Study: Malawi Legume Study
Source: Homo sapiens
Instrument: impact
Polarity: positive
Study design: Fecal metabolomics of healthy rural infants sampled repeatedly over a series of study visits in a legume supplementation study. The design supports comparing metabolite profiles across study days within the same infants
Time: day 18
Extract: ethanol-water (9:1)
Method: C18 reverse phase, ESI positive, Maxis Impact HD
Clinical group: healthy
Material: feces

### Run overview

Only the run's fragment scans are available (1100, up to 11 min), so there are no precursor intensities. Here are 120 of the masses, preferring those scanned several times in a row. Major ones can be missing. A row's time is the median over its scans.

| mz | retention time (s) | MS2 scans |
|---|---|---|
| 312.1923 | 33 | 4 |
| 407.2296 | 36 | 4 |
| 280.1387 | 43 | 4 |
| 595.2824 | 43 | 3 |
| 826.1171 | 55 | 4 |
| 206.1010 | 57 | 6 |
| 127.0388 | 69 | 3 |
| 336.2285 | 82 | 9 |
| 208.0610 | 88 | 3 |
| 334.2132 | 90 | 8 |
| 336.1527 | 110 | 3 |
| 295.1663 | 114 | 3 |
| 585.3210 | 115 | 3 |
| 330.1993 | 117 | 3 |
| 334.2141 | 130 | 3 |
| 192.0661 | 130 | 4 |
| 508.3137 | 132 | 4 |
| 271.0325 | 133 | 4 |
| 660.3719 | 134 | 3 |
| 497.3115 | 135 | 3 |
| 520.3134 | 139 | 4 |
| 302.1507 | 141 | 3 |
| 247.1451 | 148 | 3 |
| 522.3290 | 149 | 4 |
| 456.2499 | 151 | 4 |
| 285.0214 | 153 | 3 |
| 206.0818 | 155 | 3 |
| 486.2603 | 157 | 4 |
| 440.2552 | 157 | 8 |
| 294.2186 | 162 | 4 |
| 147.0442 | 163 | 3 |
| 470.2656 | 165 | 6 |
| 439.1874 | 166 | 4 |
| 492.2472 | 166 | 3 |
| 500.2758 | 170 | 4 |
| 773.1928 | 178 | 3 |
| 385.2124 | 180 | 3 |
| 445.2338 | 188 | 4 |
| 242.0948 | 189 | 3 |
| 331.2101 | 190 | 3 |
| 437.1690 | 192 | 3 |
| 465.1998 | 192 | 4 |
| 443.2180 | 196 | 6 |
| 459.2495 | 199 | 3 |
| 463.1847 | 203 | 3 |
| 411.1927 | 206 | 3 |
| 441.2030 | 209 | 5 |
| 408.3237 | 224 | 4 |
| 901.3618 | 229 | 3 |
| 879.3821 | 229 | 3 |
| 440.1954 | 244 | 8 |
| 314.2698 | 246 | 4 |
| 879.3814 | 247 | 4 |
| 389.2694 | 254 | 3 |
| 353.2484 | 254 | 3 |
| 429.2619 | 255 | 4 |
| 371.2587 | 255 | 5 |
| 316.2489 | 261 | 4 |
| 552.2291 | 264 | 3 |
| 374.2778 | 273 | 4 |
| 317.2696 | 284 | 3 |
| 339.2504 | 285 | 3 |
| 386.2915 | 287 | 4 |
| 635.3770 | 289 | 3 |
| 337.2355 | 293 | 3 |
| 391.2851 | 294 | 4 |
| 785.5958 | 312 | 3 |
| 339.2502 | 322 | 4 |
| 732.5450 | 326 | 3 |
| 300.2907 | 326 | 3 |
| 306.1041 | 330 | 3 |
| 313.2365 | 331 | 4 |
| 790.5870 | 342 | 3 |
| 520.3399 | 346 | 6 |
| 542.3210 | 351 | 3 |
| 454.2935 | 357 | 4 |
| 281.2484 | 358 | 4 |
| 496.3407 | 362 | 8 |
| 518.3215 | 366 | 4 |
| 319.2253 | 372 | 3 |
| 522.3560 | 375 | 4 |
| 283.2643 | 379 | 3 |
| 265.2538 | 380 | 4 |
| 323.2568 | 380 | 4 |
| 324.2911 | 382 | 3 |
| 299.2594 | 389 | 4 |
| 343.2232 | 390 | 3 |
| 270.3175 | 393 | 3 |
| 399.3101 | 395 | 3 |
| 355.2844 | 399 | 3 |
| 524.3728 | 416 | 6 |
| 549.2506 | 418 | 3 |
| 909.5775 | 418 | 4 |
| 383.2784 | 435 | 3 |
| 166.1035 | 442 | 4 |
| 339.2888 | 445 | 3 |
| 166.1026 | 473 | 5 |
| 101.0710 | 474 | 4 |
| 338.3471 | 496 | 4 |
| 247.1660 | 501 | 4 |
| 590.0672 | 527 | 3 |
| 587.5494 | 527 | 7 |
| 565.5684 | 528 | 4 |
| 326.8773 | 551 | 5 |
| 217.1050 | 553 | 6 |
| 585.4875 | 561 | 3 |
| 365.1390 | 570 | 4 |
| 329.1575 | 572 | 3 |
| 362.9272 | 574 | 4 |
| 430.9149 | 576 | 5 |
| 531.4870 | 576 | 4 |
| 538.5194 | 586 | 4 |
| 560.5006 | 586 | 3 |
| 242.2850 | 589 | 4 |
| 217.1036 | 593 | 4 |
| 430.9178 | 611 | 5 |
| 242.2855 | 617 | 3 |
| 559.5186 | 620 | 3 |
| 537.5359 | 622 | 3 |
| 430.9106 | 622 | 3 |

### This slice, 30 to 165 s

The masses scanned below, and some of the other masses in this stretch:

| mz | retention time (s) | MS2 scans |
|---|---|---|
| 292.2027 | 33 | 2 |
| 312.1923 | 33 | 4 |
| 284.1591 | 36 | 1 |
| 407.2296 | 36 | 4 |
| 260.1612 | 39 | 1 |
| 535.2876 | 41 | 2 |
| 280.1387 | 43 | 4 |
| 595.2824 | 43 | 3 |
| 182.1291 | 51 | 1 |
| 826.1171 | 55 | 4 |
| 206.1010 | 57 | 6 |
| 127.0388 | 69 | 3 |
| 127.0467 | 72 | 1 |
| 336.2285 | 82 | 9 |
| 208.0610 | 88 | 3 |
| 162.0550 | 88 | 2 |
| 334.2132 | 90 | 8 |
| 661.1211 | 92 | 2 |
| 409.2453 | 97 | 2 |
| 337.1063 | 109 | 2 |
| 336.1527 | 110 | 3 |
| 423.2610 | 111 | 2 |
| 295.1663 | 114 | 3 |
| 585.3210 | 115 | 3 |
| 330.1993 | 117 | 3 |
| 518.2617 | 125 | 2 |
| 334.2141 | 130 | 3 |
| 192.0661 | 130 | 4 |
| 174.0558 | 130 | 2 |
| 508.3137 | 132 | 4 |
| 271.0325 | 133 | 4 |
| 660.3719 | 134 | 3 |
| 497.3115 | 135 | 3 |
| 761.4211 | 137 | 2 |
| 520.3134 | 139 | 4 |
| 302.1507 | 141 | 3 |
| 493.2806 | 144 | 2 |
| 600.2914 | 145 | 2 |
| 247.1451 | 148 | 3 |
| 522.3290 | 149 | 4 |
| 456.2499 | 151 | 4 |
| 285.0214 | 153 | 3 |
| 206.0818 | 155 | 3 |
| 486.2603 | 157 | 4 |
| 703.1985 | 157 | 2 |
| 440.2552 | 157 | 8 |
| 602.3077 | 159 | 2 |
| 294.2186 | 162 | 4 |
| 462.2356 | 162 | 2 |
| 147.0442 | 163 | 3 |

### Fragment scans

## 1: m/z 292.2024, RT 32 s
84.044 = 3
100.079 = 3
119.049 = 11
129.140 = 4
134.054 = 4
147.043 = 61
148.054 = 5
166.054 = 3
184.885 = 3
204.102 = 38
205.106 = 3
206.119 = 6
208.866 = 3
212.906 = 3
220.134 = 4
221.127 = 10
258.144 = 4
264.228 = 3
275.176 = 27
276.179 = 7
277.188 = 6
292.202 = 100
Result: Tentative composition C16H26N3O2+.
Peaks: 292.202 C16H26N3O2+ precursor; 275.176 C16H23N2O2+ (NH3 lost); 221.127 C12H17N2O2+ (C4H9N lost); 220.134 C13H18NO2+ (C3H8N2 lost); 206.119 C12H16NO2+ (C4H10N2 lost); 204.102 C12H14NO2+ (C4H12N2 lost); 147.043 C9H7O2+; 129.140 C7H17N2+; 119.049 C8H7O+; 84.044 C4H6NO+
Possible structures for C16H25N3O2 [M+H]+ (probability): NCCCCNCCCNC(=O)C=Cc1ccc(O)cc1 (in silico): 0.09; p-Coumaroyl spermidine, NCCCNCCCCNC(=O)C=Cc1ccc(O)cc1: 0.06; NCCCCNCCCNC(=O)C=Cc1cccc(O)c1 (in silico): 0.03; other: 0.82

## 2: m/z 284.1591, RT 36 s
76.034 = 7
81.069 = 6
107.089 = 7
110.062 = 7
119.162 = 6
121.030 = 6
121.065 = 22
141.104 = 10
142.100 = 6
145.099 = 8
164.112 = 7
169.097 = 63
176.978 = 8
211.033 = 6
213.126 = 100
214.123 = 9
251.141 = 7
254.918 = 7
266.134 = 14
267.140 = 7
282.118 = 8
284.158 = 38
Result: Tentative composition C13H22N3O4+. A better scan would help confirm this.
Peaks: 284.158 C13H22N3O4+ precursor; 169.097 C8H13N2O2+; 141.104 C7H13N2O+; 121.065 C8H9O+; 121.030 C7H5O2+; 81.069 C6H9+
Possible structures for C13H21N3O4 [M+H]+ (probability): Ala-Pro-Pro, CC(N)C(=O)N1CCCC1C(=O)N1CCCC1C(=O)O: 0.18; Pro-Ala-Pro, CC(NC(=O)C1CCCN1)C(=O)N1CCCC1C(=O)O: 0.03; other: 0.79

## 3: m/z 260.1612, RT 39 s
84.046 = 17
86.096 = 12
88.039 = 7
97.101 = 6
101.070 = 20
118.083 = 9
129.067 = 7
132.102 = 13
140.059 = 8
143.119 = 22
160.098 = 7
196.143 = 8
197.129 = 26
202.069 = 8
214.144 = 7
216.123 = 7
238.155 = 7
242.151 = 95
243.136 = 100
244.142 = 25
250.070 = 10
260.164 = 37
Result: Likely formula C11H21N3O4 ([M+H]+, ion C11H22N3O4+). Likely class: Carboxylic acids and derivatives.
Peaks: 243.136 C11H19N2O4+ (NH3 lost); 242.151 C11H20N3O3+ (H2O lost); 216.123 C10H18NO4+ (CH4N2 lost); 197.129 C10H17N2O2+ (CH5NO2 lost); 196.143 C10H18N3O+ (CH2O2 + H2O lost); 160.098 C7H14NO3+; 143.119 C7H15N2O+; 132.102 C6H14NO2+; 129.067 C5H9N2O2+; 101.070 C4H9N2O+; 97.101 C7H13+; 88.039 C3H6NO2+; 86.096 C5H12N+; 84.046 C4H6NO+

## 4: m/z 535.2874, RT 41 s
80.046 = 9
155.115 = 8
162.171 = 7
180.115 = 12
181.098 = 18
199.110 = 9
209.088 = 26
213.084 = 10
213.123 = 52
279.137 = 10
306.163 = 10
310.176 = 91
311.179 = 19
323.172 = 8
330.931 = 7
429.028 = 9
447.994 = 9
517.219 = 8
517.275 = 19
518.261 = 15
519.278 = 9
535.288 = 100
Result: Level 4: C20H38N8O9 | [M+H]+.
Peaks: 535.288 C20H39N8O9+ precursor; 518.261 C20H36N7O9+ (NH3 lost); 517.275 C20H37N8O8+ (H2O lost); 310.176 C15H24N3O4+; 306.163 C12H24N3O6+; 213.123 C10H17N2O3+; 181.098 C9H13N2O2+; 162.171 C6H20N5+

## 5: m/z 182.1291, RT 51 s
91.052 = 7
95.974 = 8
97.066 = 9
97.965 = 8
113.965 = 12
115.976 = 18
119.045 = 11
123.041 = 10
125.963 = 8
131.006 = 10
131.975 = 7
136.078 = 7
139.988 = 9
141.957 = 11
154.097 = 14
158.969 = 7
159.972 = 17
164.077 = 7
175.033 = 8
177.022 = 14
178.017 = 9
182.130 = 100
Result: Tentative composition C9H16N3O+. This spectrum alone may not be enough to confirm it.

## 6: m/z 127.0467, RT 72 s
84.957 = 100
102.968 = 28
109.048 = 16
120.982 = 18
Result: Likely inorganic or metal-containing ion. A better scan would help confirm this.

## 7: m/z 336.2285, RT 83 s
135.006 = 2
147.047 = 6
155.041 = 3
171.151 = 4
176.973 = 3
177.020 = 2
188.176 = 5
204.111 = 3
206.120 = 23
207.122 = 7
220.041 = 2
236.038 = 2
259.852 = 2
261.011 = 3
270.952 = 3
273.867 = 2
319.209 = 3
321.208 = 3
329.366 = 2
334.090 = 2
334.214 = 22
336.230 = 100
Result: Composition C18H30N3O3+; not identified further. A better scan would help confirm this.

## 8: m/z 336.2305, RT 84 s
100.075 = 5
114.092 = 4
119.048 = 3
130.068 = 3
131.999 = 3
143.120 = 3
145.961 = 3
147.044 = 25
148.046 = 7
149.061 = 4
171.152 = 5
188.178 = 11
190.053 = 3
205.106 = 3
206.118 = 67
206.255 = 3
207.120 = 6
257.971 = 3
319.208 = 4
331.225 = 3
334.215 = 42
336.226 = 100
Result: Tentative composition C18H30N3O3+.
Peaks: 336.226 C18H30N3O3+ precursor; 206.118 C12H16NO2+; 149.061 C9H9O2+; 147.044 C9H7O2+; 114.092 C6H12NO+; 100.075 C5H10NO+
Possible structures for C18H29N3O3 [M+H]+ (probability): CC(=O)NCCCCNCCCNC(=O)CCc1ccc(O)cc1 (in silico): 0.12; CC(=O)NCCCCNCCCNC(=O)CCc1ccccc1O (in silico): 0.03; other: 0.85

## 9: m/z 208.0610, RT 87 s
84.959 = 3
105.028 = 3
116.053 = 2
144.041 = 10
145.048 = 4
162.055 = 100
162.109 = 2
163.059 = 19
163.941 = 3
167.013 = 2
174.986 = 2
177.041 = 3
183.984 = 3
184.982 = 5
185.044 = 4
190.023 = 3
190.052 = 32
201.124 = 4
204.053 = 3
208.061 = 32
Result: Likely formula C10H9NO4 ([M+H]+, ion C10H10NO4+). A better scan would help confirm this.
Peaks: 208.061 C10H10NO4+ precursor; 190.052 C10H8NO3+ (H2O lost); 162.055 C9H8NO2+ (CH2O2 lost)

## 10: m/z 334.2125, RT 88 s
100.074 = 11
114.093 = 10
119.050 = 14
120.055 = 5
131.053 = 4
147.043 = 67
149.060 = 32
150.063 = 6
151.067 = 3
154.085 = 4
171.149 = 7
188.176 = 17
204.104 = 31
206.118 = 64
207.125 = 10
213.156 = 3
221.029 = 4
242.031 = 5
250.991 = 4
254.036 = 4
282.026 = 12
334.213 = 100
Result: Likely formula C18H27N3O3 ([M+H]+, ion C18H28N3O3+).
Peaks: 334.213 C18H28N3O3+ precursor; 206.118 C12H16NO2+; 188.176 C9H22N3O+; 171.149 C9H19N2O+; 149.060 C9H9O2+; 147.043 C9H7O2+; 119.050 C8H7O+; 114.093 C6H12NO+; 100.074 C5H10NO+
Possible structures for C18H27N3O3 [M+H]+ (probability): CC(=O)NCCCNCCCCNC(=O)C=Cc1ccc(O)cc1 (in silico): 0.12; CC(=O)NCCCCNCCCNC(=O)C=Cc1ccc(O)cc1 (in silico): 0.07; other: 0.81

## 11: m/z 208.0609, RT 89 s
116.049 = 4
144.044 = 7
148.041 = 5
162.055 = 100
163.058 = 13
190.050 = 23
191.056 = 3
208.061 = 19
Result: Likely formula C10H9NO4 ([M+H]+, ion C10H10NO4+).
Peaks: 208.061 C10H10NO4+ precursor; 190.050 C10H8NO3+ (H2O lost); 162.055 C9H8NO2+ (CH2O2 lost); 144.044 C9H6NO+ (CH2O2 + H2O lost); 116.049 C8H6N+ (C2H4O4 lost)
Possible structures for C10H9NO4 [M+H]+ (probability): 2-(6-hydroxy-2-oxo-1,3-dihydroindol-3-yl)acetic acid, O=C(O)CC1C(=O)Nc2cc(O)ccc21: 0.08; 2-(7-hydroxy-2-oxo-1,3-dihydroindol-3-yl)acetic acid, O=C(O)CC1C(=O)Nc2c(O)cccc21: 0.07; 2-(5-hydroxy-2-oxo-1,3-dihydroindol-3-yl)acetic acid, O=C(O)CC1C(=O)Nc2ccc(O)cc21 (in silico): 0.05; other: 0.80

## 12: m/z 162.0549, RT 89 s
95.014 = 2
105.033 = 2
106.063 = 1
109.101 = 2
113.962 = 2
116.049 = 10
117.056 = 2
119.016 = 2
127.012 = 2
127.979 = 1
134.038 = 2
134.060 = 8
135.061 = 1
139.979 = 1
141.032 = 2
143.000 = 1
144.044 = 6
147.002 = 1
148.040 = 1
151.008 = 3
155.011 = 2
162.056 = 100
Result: Composition C9H8NO2+; not identified further. Possibly formed in the source.
Peaks: 162.056 C9H8NO2+ precursor; 148.040 C8H6NO2+ (CH2 lost); 144.044 C9H6NO+ (H2O lost); 134.060 C8H8NO+ (CO lost); 116.049 C8H6N+ (CH2O2 lost); 105.033 C7H5O+ (C2H3NO lost); 95.014 C5H3O2+ (C4H5N lost)

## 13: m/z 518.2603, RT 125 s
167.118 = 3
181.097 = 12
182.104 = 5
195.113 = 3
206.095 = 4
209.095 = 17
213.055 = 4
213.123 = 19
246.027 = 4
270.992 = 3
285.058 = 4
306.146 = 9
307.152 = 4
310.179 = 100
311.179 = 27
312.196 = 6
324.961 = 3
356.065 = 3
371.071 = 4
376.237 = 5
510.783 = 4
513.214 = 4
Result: Likely formula C25H35N5O7 ([M+H]+, ion C25H36N5O7+).
Peaks: 312.196 C20H26NO2+; 306.146 C15H20N3O4+; 213.123 C10H17N2O3+; 206.095 C15H12N+; 181.097 C9H13N2O2+
Possible structures for C25H35N5O7 [M+H]+ (probability): O=C1CCC(C(=O)N2CCCC2C(=O)N2CCCC2C(=O)N2CCCC2C(=O)N2CCCC2C(=O)O)N1 (in silico): 0.18; other: 0.82

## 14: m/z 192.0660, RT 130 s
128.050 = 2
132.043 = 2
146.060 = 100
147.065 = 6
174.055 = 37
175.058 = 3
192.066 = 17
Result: Likely (2-oxo-2,3-dihydro-1H-indol-3-yl)acetic acid, O=C(O)CC1C(O)=Nc2ccccc21 (C10H9NO3, [M+H]+). Likely class: Indoles and derivatives.
Peaks: 192.066 C10H10NO3+ precursor; 174.055 C10H8NO2+ (H2O lost); 146.060 C9H8NO+ (CH2O2 lost)
Possible structures for C10H9NO3 [M+H]+ (probability): (2-oxo-2,3-dihydro-1H-indol-3-yl)acetic acid, O=C(O)CC1C(O)=Nc2ccccc21: 0.78; 4-hydroxy-1,2-dihydroquinoline-2-carboxylic acid, O=C(O)C1C=C(O)c2ccccc2N1: 0.03; other: 0.19

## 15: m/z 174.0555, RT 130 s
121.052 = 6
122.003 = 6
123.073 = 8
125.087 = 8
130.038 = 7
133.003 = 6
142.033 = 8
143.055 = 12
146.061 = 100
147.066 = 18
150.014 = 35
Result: Elutes with scan 14, and the two masses fit one molecule, C10H9NO3, as [M+H]+ there and [M+H-H2O]+ here. So this ion is probably C10H8NO2+.
Peaks: 146.061 C9H8NO+ (CO lost)
Possible structures for C10H7NO2 [M+H]+ (probability): N-Phenylmaleimide, O=C1C=CC(=O)N1c1ccccc1: 0.15; other: 0.85

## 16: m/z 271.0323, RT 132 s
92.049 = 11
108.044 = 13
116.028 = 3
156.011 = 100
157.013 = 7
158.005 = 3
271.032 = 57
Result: Putatively sulfamethizole (C9H10N4O2S2, [M+H]+): Cc1nnc(NS(=O)(=O)c2ccc(N)cc2)s1.
Peaks: 271.032 C9H11N4O2S2+ precursor; 156.011 C6H6NO2S+; 116.028 C3H6N3S+; 108.044 C6H6NO+; 92.049 C6H6N+

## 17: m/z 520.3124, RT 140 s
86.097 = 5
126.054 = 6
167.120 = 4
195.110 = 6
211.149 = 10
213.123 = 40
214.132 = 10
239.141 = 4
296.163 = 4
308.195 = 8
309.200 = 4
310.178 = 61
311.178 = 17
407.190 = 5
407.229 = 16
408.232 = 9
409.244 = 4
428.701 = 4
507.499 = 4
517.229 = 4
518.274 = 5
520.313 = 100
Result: Likely formula C26H41N5O6 ([M+H]+, ion C26H42N5O6+). Likely class: Polypeptides.
Peaks: 520.313 C26H42N5O6+ precursor; 409.244 C20H33N4O5+; 408.232 C24H30N3O3+; 407.229 C20H31N4O5+; 407.190 C19H27N4O6+; 214.132 C13H16N3+; 213.123 C10H17N2O3+; 211.149 C16H19+; 86.097 C5H12N+
Possible structures for C26H41N5O6 [M+H]+ (probability): CCC(C)C(N)C(=O)N1CCCC1C(=O)N1CCCC1C(=O)N1CCCC1C(=O)N1CCCC1C(=O)O (in silico): 0.12; CC(C)CC(N)C(=O)N1CCCC1C(=O)N1CCCC1C(=O)N1CCCC1C(=O)N1CCCC1C(=O)O (in silico): 0.08; other: 0.80

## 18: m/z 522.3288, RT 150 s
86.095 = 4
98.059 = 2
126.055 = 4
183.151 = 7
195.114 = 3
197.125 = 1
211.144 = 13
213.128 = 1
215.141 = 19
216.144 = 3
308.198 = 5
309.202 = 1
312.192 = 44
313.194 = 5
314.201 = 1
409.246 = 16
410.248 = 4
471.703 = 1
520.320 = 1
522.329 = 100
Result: Likely formula C26H43N5O6 ([M+H]+, ion C26H44N5O6+). Likely class: Polypeptides.
Peaks: 522.329 C26H44N5O6+ precursor; 312.192 C15H26N3O4+; 308.198 C16H26N3O3+; 215.141 C10H19N2O3+; 211.144 C11H19N2O2+; 195.114 C10H15N2O2+; 126.055 C6H8NO2+; 98.059 C5H8NO+; 86.095 C5H12N+
Possible structures for C26H43N5O6 [M+H]+ (probability): CCC(C)C(N)C(=O)N1CCCC1C(=O)N1CCCC1C(=O)N1CCCC1C(=O)NC(C(=O)O)C(C)C (in silico): 0.08; CC(C)CC(N)C(=O)N1CCCC1C(=O)N1CCCC1C(=O)N1CCCC1C(=O)NC(C(=O)O)C(C)C (in silico): 0.08; other: 0.84

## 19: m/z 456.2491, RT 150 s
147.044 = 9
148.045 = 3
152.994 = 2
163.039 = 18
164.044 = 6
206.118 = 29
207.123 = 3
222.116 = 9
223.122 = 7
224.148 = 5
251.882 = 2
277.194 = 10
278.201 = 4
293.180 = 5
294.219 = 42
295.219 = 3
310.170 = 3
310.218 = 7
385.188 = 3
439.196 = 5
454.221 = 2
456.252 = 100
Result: Likely formula C25H33N3O5 ([M+H]+, ion C25H34N3O5+).
Peaks: 456.252 C25H34N3O5+ precursor; 310.218 C21H28NO+; 295.219 C20H27N2+; 294.219 C16H28N3O2+; 277.194 C21H25+; 224.148 C9H22NO5+; 223.122 C15H15N2+; 206.118 C12H16NO2+; 163.039 C9H7O3+; 147.044 C9H7O2+

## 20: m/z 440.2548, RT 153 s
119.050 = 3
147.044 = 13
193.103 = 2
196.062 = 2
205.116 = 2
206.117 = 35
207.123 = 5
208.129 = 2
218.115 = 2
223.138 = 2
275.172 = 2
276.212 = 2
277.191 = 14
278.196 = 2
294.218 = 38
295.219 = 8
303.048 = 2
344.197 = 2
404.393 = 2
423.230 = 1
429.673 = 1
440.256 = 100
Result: Likely formula C25H33N3O4 ([M+H]+, ion C25H34N3O4+). Likely class: Cinnamic acids and derivatives.
Peaks: 440.256 C25H34N3O4+ precursor; 344.197 C19H26N3O3+ (C6H8O lost); 294.218 C16H28N3O2+; 277.191 C16H25N2O2+; 218.115 C8H16N3O4+; 206.117 C12H16NO2+; 193.103 C15H13+; 147.044 C9H7O2+; 119.050 C8H7O+
Possible structures for C25H33N3O4 [M+H]+ (probability): NCCCCN(CCCNC(=O)CCc1ccc(O)cc1)C(=O)C=Cc1ccc(O)cc1 (in silico): 0.13; O=C(C=Cc1ccc(O)cc1)NCCCCNCCCNC(=O)CCc1ccc(O)cc1 (in silico): 0.09; other: 0.78

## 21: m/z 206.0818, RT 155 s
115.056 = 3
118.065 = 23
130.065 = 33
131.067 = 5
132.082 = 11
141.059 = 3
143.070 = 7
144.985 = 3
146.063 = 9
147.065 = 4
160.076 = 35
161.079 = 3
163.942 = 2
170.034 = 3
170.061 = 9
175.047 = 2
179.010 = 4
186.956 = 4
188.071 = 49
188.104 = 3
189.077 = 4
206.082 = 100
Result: Tentative: Indolelactic acid (C11H11NO3, [M+H]+), O=C(O)C(O)Cc1c[nH]c2ccccc12, or a close isomer.
Peaks: 206.082 C11H12NO3+ precursor; 188.071 C11H10NO2+ (H2O lost); 170.061 C11H8NO+ (2 H2O lost); 160.076 C10H10NO+ (CH2O2 lost); 132.082 C9H10N+ (C2H2O3 lost); 130.065 C9H8N+ (C2H4O3 lost); 118.065 C8H8N+ (C3H4O3 lost); 115.056 C9H7+ (C2H5NO3 lost)

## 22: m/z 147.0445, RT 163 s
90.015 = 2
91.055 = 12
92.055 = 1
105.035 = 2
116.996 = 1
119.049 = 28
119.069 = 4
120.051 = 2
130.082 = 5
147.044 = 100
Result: Composition C9H7O2+; not identified further.
Peaks: 147.044 C9H7O2+ precursor; 119.049 C8H7O+ (CO lost); 91.055 C7H7+ (C2O2 lost)

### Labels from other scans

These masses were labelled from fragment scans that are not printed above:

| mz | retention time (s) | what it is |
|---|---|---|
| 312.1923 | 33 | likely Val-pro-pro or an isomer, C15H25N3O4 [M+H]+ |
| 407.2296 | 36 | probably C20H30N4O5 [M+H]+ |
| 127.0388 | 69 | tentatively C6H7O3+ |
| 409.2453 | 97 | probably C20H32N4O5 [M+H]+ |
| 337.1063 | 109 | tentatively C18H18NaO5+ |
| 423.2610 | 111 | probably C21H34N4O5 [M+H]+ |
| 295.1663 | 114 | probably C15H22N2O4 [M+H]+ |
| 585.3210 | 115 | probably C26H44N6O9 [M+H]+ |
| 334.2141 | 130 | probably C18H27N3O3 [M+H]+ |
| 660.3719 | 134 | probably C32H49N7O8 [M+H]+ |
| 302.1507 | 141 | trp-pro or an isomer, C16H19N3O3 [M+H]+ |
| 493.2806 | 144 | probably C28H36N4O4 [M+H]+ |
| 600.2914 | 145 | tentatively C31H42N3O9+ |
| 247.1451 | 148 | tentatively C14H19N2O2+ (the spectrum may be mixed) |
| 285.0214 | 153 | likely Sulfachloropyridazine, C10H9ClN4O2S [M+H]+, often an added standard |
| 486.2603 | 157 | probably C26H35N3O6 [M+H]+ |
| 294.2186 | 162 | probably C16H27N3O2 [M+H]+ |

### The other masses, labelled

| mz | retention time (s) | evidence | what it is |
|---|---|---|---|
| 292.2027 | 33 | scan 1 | tentatively C16H26N3O2+ |
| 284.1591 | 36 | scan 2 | tentatively C13H22N3O4+ |
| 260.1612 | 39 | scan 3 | probably C11H21N3O4 [M+H]+ |
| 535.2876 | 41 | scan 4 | probably C20H38N8O9 [M+H]+ |
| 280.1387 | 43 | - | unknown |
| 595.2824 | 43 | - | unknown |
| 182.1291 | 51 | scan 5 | tentatively C9H16N3O+ |
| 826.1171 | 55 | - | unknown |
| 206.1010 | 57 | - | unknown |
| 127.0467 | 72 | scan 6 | probably an inorganic or metal-containing ion |
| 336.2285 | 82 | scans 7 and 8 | probably C18H30N3O3+ |
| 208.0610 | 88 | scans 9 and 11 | probably C10H9NO4 [M+H]+ |
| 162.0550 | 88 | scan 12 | C9H8NO2+ |
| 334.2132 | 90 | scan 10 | probably C18H27N3O3 [M+H]+ |
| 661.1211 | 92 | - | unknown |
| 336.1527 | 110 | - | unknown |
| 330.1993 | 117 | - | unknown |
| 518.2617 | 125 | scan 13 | probably C25H35N5O7 [M+H]+ |
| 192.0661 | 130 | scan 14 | likely (2-oxo-2,3-dihydro-1H-indol-3-yl)acetic acid, C10H9NO3 [M+H]+ |
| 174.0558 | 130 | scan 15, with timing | probably [M+H-H2O]+ of the molecule that gives 192.0661 (likely (2-oxo-2,3-dihydro-1H-indol-3-yl)acetic acid) |
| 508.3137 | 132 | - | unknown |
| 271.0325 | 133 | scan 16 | putatively sulfamethizole, C9H10N4O2S2 [M+H]+, often an added standard |
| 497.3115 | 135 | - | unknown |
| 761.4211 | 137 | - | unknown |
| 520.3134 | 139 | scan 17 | probably C26H41N5O6 [M+H]+ |
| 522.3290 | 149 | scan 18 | probably C26H43N5O6 [M+H]+ |
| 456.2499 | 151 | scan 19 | probably C25H33N3O5 [M+H]+ |
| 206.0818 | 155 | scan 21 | tentatively Indolelactic acid or an isomer, C11H11NO3 [M+H]+ |
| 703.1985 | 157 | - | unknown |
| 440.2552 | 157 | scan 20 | probably C25H33N3O4 [M+H]+ |
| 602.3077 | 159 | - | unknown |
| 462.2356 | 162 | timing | probably [M+Na]+ of the molecule that gives 440.2552 (C25H33N3O4) |
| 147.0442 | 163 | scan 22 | C9H7O2+ |

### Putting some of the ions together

- At 130 s, 2 masses probably come from one molecule, likely (2-oxo-2,3-dihydro-1H-indol-3-yl)acetic acid (C10H9NO3): 192.0661 [M+H]+ and 174.0558 [M+H-H2O]+.
- At 157 s, 2 masses probably come from one molecule, C25H33N3O4: 440.2552 [M+H]+ and 462.2356 [M+Na]+.